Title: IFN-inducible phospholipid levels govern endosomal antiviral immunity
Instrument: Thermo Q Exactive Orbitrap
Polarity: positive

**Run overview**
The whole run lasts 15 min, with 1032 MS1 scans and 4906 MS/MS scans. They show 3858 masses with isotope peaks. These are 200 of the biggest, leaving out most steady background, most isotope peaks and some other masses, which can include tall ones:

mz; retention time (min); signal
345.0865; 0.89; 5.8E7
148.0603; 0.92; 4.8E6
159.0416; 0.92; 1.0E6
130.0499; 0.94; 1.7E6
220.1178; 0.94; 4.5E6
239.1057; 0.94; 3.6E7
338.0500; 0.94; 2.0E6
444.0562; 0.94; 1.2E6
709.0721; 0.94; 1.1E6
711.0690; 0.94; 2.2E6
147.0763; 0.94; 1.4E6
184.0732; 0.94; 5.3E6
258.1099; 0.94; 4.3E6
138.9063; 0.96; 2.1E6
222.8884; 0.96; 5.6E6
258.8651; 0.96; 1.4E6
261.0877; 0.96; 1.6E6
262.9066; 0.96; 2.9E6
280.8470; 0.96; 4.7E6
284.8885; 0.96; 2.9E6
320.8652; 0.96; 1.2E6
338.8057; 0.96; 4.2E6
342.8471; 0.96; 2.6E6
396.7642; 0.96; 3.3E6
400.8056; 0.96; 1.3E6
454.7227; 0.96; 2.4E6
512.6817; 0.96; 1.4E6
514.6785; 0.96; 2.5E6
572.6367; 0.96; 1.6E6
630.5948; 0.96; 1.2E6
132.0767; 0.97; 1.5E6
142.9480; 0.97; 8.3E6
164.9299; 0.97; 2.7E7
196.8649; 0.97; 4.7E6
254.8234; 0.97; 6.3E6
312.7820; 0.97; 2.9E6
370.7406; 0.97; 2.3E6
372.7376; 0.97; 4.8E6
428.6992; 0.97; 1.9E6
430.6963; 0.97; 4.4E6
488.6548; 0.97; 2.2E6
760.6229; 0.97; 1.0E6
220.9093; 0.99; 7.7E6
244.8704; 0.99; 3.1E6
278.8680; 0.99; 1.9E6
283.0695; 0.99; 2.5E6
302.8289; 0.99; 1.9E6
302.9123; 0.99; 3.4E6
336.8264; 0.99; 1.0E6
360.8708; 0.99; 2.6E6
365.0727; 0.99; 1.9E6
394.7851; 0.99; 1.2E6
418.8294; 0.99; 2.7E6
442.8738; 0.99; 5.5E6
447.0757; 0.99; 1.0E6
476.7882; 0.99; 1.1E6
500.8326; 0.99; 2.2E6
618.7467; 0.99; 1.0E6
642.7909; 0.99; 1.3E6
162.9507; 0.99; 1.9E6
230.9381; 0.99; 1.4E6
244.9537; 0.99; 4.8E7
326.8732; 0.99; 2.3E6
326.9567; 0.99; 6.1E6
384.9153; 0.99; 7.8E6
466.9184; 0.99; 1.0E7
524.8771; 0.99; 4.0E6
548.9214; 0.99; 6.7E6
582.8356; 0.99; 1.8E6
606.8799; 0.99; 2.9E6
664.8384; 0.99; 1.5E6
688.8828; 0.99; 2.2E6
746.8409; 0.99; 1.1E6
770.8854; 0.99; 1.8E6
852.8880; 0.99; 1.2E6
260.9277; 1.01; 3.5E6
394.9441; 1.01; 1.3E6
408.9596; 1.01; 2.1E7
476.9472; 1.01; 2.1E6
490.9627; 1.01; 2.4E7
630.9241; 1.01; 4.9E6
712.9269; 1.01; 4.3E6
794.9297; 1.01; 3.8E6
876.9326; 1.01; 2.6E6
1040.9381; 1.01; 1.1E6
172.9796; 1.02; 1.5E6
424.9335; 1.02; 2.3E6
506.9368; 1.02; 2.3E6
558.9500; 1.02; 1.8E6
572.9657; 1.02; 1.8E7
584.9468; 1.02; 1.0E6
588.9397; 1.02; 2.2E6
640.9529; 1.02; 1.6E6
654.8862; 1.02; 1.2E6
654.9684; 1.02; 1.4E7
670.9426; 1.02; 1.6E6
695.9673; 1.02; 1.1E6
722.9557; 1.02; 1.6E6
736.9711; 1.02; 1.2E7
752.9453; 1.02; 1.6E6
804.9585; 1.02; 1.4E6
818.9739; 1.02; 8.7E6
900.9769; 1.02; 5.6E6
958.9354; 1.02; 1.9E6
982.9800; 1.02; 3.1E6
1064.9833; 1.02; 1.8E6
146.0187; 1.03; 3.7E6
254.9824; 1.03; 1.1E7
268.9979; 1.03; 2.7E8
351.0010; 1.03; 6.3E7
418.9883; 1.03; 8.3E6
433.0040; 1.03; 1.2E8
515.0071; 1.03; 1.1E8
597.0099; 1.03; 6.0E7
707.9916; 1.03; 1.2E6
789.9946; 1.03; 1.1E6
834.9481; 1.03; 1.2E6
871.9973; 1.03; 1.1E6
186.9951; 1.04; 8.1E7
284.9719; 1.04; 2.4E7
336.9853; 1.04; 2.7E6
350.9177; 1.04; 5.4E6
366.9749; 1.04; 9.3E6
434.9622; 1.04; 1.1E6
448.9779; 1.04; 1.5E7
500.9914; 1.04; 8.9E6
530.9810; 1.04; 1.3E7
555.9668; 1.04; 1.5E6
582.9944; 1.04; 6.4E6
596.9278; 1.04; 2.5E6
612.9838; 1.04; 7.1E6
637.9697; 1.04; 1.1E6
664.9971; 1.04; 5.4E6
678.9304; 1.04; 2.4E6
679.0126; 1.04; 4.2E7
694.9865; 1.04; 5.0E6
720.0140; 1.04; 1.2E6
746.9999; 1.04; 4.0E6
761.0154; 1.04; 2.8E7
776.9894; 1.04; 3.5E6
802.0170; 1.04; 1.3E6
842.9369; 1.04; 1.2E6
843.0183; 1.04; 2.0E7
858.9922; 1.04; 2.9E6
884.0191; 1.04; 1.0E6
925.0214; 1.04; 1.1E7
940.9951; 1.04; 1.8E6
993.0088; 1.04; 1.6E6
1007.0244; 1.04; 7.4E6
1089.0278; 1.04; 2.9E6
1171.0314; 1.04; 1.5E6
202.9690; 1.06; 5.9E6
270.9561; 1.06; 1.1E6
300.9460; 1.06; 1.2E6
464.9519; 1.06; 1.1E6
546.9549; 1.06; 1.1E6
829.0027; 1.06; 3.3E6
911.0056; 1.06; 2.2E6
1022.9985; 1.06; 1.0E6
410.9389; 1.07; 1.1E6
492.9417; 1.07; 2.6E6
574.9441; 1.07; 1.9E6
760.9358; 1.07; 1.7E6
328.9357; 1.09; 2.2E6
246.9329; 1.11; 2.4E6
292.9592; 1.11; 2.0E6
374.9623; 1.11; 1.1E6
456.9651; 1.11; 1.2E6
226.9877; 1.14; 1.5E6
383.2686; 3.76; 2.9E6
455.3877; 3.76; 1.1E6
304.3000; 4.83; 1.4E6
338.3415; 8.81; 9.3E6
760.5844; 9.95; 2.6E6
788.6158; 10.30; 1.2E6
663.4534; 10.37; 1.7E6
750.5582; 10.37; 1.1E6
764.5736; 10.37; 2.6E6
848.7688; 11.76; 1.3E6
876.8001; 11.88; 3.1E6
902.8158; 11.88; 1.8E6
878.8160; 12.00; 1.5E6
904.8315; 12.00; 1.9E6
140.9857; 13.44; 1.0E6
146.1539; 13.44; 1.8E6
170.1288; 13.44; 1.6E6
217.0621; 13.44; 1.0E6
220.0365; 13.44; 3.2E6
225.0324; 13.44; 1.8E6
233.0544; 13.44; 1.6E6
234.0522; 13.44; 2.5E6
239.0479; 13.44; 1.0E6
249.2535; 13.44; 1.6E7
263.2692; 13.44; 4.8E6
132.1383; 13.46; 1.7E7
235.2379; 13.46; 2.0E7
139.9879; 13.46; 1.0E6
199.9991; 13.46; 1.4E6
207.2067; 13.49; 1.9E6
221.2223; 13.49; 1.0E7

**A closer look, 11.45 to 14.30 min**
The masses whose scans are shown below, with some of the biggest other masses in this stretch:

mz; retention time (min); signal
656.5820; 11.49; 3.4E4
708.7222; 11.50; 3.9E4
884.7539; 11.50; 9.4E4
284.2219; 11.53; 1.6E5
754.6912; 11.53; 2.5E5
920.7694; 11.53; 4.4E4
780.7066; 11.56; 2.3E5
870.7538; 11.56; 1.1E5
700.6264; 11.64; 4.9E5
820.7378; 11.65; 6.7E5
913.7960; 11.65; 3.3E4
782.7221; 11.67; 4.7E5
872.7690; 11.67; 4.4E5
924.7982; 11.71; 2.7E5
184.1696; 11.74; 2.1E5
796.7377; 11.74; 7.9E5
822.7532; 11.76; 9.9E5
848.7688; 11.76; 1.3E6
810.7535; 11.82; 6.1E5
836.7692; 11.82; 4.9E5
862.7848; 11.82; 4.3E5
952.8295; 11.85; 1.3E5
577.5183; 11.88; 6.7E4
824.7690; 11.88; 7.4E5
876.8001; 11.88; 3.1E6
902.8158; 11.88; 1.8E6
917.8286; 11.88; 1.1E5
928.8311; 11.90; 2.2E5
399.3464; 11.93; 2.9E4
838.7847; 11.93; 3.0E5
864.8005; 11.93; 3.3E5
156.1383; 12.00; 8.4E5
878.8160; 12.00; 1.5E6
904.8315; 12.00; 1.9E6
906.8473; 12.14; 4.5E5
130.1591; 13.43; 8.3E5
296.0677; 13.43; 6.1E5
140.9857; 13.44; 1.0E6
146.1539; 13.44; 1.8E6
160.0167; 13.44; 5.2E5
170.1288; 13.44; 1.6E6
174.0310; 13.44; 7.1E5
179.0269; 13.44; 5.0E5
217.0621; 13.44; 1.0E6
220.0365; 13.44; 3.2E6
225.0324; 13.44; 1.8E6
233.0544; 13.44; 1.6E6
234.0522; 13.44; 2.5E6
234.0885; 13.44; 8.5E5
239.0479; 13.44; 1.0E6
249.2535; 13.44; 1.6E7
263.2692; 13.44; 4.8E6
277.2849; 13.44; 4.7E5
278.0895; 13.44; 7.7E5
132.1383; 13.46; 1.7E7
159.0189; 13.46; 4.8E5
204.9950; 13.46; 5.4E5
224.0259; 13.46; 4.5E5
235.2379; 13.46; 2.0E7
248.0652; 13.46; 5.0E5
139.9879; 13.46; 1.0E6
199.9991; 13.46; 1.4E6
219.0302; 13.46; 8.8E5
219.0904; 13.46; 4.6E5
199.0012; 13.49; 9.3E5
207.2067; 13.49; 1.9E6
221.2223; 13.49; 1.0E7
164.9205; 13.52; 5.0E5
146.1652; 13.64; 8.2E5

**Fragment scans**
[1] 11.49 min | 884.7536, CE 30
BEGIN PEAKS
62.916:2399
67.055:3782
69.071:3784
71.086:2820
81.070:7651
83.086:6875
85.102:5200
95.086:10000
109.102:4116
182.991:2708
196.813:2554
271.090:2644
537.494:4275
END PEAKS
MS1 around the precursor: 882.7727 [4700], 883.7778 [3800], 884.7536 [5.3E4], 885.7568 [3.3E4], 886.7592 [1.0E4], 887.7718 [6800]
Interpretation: Fragments with one fitting formula: 109.102 C8H13+, 95.086 C7H11+, 83.086 C6H11+, 81.070 C6H9+, 69.071 C5H9+.

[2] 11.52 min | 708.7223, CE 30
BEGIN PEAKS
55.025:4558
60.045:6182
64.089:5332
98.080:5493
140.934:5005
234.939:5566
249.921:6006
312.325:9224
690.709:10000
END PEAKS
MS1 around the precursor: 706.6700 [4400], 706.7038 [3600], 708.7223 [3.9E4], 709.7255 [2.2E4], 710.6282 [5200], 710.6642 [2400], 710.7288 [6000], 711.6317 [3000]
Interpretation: Ion formula probably C46H94NO3+.

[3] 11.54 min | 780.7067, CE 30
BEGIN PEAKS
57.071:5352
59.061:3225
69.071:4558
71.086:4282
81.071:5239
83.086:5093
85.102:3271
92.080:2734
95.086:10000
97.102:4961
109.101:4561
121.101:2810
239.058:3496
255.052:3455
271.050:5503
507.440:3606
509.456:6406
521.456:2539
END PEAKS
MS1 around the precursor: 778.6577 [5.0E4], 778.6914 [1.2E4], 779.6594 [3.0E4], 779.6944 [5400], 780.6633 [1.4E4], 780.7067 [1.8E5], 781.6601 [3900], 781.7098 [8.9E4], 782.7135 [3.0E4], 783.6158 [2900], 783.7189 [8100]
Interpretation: Composition C48H94NO6+; not identified further. Confidence 1.00.

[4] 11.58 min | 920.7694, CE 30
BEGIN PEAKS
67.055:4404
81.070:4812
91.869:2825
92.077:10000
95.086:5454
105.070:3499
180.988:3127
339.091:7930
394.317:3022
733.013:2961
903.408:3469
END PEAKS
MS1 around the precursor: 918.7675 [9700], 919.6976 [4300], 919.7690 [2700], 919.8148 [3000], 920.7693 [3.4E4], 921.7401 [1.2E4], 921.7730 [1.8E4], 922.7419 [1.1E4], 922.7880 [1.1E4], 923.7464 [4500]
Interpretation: Ion formula probably C59H102NO6+.

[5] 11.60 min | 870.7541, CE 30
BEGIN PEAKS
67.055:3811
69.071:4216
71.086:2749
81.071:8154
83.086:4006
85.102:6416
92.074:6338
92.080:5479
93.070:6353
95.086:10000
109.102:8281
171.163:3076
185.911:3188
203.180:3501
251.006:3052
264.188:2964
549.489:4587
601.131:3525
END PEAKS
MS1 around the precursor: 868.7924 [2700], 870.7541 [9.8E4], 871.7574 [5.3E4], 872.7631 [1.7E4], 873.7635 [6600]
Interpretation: Composition C55H100NO6+; not identified further. Confidence 1.00.

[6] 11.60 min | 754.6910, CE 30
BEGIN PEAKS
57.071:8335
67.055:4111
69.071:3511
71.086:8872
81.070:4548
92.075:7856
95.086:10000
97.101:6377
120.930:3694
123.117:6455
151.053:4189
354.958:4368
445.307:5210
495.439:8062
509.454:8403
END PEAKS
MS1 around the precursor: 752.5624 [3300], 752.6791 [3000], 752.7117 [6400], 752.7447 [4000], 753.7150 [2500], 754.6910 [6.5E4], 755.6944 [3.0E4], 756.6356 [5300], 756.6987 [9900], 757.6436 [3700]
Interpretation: Ion formula probably C46H92NO6+.

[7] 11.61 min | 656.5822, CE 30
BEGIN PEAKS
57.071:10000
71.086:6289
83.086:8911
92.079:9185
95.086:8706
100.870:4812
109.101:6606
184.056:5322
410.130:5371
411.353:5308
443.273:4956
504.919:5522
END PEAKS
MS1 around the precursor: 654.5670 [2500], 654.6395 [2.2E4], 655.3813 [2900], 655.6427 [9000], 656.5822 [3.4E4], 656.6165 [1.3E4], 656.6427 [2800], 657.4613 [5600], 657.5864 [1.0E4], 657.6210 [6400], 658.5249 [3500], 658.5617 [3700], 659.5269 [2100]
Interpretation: Ion C39H78NO6+, likely [M+NH4]+ of C39H74O6; structure open. Confidence 0.77.

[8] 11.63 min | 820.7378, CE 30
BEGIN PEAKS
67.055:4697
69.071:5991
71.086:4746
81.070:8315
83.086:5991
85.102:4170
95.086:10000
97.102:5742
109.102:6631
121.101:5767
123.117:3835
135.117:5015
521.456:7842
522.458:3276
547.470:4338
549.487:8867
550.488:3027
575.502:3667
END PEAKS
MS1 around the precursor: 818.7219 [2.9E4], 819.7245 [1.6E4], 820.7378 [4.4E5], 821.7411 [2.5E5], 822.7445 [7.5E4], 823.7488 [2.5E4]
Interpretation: triacylglycerol; TG 48:2; C51H94O6; [M+NH4]+.

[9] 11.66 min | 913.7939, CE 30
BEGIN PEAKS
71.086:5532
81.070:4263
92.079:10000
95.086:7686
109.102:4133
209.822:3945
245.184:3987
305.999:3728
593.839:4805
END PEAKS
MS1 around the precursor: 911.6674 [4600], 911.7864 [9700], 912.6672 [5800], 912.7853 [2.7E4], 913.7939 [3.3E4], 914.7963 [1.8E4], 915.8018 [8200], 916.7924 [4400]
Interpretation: Ion formula probably C57H105N2O6+. Another ion of the same compound would help confirm this.

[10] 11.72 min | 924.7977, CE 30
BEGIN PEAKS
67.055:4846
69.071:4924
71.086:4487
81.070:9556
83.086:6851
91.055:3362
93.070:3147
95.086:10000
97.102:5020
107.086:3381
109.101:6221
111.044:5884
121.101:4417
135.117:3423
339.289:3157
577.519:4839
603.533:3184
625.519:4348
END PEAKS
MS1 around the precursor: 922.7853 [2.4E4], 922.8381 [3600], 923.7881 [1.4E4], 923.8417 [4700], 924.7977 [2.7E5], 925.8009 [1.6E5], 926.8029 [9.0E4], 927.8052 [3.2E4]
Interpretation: Ion formula probably C59H106NO6+.

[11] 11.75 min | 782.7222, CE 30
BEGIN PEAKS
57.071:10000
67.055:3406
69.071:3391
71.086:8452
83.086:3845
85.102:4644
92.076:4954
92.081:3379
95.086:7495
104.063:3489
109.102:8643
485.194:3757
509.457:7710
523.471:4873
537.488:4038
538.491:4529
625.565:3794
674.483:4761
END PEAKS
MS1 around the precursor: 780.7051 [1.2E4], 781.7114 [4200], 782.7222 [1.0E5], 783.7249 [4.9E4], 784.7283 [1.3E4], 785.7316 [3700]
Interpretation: Composition C48H96NO6+; not identified further. Confidence 1.00.

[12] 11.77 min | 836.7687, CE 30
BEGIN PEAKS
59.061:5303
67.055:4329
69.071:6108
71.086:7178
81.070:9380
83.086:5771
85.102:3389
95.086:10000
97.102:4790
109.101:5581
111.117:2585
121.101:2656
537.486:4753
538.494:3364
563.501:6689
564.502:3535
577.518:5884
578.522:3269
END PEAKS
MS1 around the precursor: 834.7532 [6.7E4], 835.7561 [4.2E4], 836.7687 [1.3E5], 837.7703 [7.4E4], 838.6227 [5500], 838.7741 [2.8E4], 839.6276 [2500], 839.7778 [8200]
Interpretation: Composition C52H102NO6+; not identified further. Confidence 1.00.

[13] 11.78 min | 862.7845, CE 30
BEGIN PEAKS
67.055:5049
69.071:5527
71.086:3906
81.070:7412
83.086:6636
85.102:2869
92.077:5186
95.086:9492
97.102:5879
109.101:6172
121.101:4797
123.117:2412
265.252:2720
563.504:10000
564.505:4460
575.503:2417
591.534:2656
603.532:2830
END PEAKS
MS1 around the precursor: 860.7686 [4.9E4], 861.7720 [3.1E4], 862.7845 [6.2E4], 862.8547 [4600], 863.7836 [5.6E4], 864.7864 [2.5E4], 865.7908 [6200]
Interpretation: Level 3: TG 51:2 | C54H100O6 | [M+NH4]+. Sum composition; the individual chains are not resolved.

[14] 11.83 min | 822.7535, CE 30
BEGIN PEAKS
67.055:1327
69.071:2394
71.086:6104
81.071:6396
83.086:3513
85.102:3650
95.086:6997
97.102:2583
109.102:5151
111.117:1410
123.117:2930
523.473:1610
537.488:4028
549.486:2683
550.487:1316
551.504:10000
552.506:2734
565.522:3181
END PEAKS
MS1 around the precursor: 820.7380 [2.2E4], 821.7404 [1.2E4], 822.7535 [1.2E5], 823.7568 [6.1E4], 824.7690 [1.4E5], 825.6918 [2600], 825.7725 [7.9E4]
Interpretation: Lipid: TG 48:1 (C51H96O6, [M+NH4]+). Only the total of carbons and double bonds is known.

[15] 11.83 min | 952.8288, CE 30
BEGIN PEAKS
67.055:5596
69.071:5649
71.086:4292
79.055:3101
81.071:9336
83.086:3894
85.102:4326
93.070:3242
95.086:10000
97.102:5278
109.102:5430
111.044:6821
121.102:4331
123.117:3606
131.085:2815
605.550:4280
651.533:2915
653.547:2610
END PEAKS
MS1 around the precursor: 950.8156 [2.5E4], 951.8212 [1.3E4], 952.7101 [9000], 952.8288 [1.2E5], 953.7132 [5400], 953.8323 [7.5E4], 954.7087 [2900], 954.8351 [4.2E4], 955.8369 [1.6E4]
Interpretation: Ion formula probably C61H110NO6+.

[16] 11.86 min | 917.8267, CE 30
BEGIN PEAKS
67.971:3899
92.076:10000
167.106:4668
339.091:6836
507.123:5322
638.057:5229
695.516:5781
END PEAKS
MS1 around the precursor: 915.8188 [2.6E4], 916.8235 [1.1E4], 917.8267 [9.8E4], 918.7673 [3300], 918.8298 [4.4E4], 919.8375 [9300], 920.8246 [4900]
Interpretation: Composition C57H109N2O6+; not identified further. Another ion of the same compound would help confirm this. Much of the strong signal is not assigned to this ion.

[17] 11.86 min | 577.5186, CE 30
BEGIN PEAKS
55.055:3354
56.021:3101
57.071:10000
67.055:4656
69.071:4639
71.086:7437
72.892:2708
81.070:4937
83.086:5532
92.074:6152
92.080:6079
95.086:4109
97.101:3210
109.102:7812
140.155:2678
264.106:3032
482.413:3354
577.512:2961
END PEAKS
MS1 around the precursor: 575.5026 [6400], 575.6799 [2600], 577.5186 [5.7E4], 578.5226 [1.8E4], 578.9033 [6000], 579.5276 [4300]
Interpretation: Composition C37H69O4+; not identified further. Confidence 0.97.

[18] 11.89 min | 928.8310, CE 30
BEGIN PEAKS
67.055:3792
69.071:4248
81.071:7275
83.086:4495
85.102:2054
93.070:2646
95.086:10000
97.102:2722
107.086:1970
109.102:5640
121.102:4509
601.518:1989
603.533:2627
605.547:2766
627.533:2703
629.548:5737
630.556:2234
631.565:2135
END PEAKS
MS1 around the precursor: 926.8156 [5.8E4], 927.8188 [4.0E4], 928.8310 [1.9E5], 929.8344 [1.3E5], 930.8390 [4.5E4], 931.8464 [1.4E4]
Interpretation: Ion C59H110NO6+, likely [M+NH4]+ of C59H106O6; structure open. Confidence 0.98.

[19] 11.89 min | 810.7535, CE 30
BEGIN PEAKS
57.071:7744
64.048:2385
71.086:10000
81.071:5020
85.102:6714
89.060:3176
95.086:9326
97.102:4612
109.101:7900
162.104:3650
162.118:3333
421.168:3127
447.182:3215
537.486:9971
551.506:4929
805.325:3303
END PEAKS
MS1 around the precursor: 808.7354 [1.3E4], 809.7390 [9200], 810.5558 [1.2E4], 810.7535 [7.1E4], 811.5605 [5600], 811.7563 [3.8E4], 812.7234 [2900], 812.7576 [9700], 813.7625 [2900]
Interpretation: Ion C50H100NO6+, likely [M+NH4]+ of C50H96O6; structure open. Confidence 1.00.

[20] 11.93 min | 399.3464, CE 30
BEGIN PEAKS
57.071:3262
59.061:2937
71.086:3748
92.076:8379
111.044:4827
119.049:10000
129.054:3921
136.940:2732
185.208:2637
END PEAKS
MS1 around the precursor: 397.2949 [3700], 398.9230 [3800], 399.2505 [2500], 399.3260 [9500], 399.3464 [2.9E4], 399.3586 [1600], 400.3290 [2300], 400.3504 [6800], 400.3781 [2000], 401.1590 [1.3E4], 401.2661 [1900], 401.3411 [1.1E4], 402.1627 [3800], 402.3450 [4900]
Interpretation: Ion C24H47O4+, likely [M+H]+ of C24H46O4; structure open. Confidence 0.98. Class: Fatty Acyls.

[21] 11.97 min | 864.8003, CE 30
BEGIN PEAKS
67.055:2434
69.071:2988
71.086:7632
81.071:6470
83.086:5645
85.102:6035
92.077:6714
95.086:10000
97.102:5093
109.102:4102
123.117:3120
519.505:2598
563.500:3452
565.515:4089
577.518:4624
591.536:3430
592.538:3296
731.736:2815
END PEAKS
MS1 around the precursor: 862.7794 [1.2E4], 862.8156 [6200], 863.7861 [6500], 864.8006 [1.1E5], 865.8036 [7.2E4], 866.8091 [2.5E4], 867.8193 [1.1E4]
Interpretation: Ion C54H106NO6+, likely [M+NH4]+ of C54H102O6; structure open. Confidence 0.94.

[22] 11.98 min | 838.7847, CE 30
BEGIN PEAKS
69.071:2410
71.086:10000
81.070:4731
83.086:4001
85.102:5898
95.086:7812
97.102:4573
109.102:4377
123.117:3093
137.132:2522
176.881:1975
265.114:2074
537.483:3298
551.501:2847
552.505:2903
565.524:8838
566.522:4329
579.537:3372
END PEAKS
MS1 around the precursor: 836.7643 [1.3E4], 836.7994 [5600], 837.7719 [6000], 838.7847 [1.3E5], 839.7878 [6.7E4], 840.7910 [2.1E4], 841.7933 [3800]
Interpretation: Ion C52H104NO6+, likely [M+NH4]+ of C52H100O6; structure open. Confidence 0.96. Class: Glycerolipids.

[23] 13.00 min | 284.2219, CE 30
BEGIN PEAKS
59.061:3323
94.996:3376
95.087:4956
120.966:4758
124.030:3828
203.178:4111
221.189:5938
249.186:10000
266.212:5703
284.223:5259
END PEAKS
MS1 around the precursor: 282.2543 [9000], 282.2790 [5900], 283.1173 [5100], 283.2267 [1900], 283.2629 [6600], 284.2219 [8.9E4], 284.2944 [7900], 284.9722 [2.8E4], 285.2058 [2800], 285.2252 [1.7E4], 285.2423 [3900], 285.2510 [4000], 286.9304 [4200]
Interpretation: Mass differences fit H2O to 266.212, H2O + NH3 to 249.186. Composition C16H30NO3+; not identified further.

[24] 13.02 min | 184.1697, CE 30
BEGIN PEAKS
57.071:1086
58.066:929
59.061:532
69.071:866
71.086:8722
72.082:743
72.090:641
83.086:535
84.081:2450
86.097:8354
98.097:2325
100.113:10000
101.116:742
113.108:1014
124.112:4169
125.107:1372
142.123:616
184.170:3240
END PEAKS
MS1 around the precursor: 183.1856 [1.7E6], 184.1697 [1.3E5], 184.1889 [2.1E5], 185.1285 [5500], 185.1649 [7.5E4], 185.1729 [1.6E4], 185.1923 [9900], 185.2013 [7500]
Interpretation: Ion C11H22NO+, likely [M+H]+ of C11H21NO; structure open. Confidence 0.84. The spectrum may be mixed.

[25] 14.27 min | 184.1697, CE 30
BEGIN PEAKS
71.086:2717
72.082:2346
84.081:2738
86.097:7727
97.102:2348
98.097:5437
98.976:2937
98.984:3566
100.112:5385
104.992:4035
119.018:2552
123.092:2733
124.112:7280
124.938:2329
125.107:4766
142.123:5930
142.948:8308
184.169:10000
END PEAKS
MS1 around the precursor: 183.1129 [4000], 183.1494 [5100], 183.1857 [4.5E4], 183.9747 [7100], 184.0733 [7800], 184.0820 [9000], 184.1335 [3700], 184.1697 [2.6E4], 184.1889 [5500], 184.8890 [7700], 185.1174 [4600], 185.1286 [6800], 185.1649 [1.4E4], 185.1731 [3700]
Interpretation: Mass differences fit C3H6 to 142.123. Ion C11H22NO+, likely [M+H]+ of C11H21NO; structure open. Confidence 0.71. The spectrum may be mixed.
Structure candidates for C11H21NO [M+H]+, most likely first: 1-piperidin-1-ylhexan-1-one, CCCCCC(=O)N1CCCCC1 (10%); C=CCCCNC(=O)C(C)C(C)C (in silico) (5%); none of these (85%)

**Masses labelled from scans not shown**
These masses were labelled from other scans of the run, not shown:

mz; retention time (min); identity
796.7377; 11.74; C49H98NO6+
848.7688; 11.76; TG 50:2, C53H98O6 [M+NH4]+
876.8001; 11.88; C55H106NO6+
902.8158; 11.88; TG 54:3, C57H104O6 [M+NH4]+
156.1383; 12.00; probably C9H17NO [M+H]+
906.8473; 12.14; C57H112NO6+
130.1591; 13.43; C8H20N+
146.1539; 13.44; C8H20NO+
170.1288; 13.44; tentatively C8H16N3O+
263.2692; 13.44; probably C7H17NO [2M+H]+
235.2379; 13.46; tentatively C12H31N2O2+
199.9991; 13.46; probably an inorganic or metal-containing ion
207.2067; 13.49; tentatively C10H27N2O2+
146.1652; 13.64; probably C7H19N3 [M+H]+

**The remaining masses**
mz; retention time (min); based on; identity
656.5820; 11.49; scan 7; probably C39H74O6 [M+NH4]+
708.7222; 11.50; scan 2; tentatively C46H94NO3+
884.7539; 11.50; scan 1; unknown
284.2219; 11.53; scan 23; probably C16H30NO3+
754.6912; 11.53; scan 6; tentatively C46H92NO6+
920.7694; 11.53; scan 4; tentatively C59H102NO6+
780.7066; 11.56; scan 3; C48H94NO6+
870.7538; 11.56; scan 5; C55H100NO6+
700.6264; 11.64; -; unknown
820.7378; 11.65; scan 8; TG 48:2, C51H94O6 [M+NH4]+
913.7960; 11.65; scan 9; tentatively C57H105N2O6+
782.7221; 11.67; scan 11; C48H96NO6+
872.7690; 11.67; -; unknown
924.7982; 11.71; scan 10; tentatively C59H106NO6+
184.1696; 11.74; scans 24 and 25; probably C11H21NO [M+H]+ (the spectrum may be mixed)
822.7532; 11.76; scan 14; TG 48:1, C51H96O6 [M+NH4]+
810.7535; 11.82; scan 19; probably C50H96O6 [M+NH4]+
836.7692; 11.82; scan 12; C52H102NO6+
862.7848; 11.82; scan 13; TG 51:2, C54H100O6 [M+NH4]+
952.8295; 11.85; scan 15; tentatively C61H110NO6+
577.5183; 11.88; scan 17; C37H69O4+
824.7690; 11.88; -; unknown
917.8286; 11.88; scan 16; probably C57H109N2O6+ (the spectrum may be mixed)
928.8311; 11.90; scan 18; probably C59H106O6 [M+NH4]+
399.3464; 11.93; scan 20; probably C24H46O4 [M+H]+
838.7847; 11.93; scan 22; probably C52H100O6 [M+NH4]+
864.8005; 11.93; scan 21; probably C54H102O6 [M+NH4]+
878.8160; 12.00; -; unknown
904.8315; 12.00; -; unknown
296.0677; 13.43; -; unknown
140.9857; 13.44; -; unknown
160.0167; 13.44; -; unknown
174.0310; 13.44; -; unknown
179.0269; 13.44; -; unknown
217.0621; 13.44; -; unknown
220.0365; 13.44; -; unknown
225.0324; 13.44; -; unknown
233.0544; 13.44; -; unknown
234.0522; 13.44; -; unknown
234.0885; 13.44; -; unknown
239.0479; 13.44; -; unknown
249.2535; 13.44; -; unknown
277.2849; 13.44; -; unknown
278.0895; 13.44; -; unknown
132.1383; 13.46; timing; probably [M+H]+ of the molecule that gives 263.2692 (C7H17NO)
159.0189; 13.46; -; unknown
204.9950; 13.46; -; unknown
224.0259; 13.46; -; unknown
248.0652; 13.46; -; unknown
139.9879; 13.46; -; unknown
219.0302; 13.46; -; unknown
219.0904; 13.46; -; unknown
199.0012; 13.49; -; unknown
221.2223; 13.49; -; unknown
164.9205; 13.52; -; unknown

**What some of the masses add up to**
- At 13.44 min, 2 masses probably come from one molecule, C7H17NO: 263.2692 [2M+H]+ and 132.1383 [M+H]+.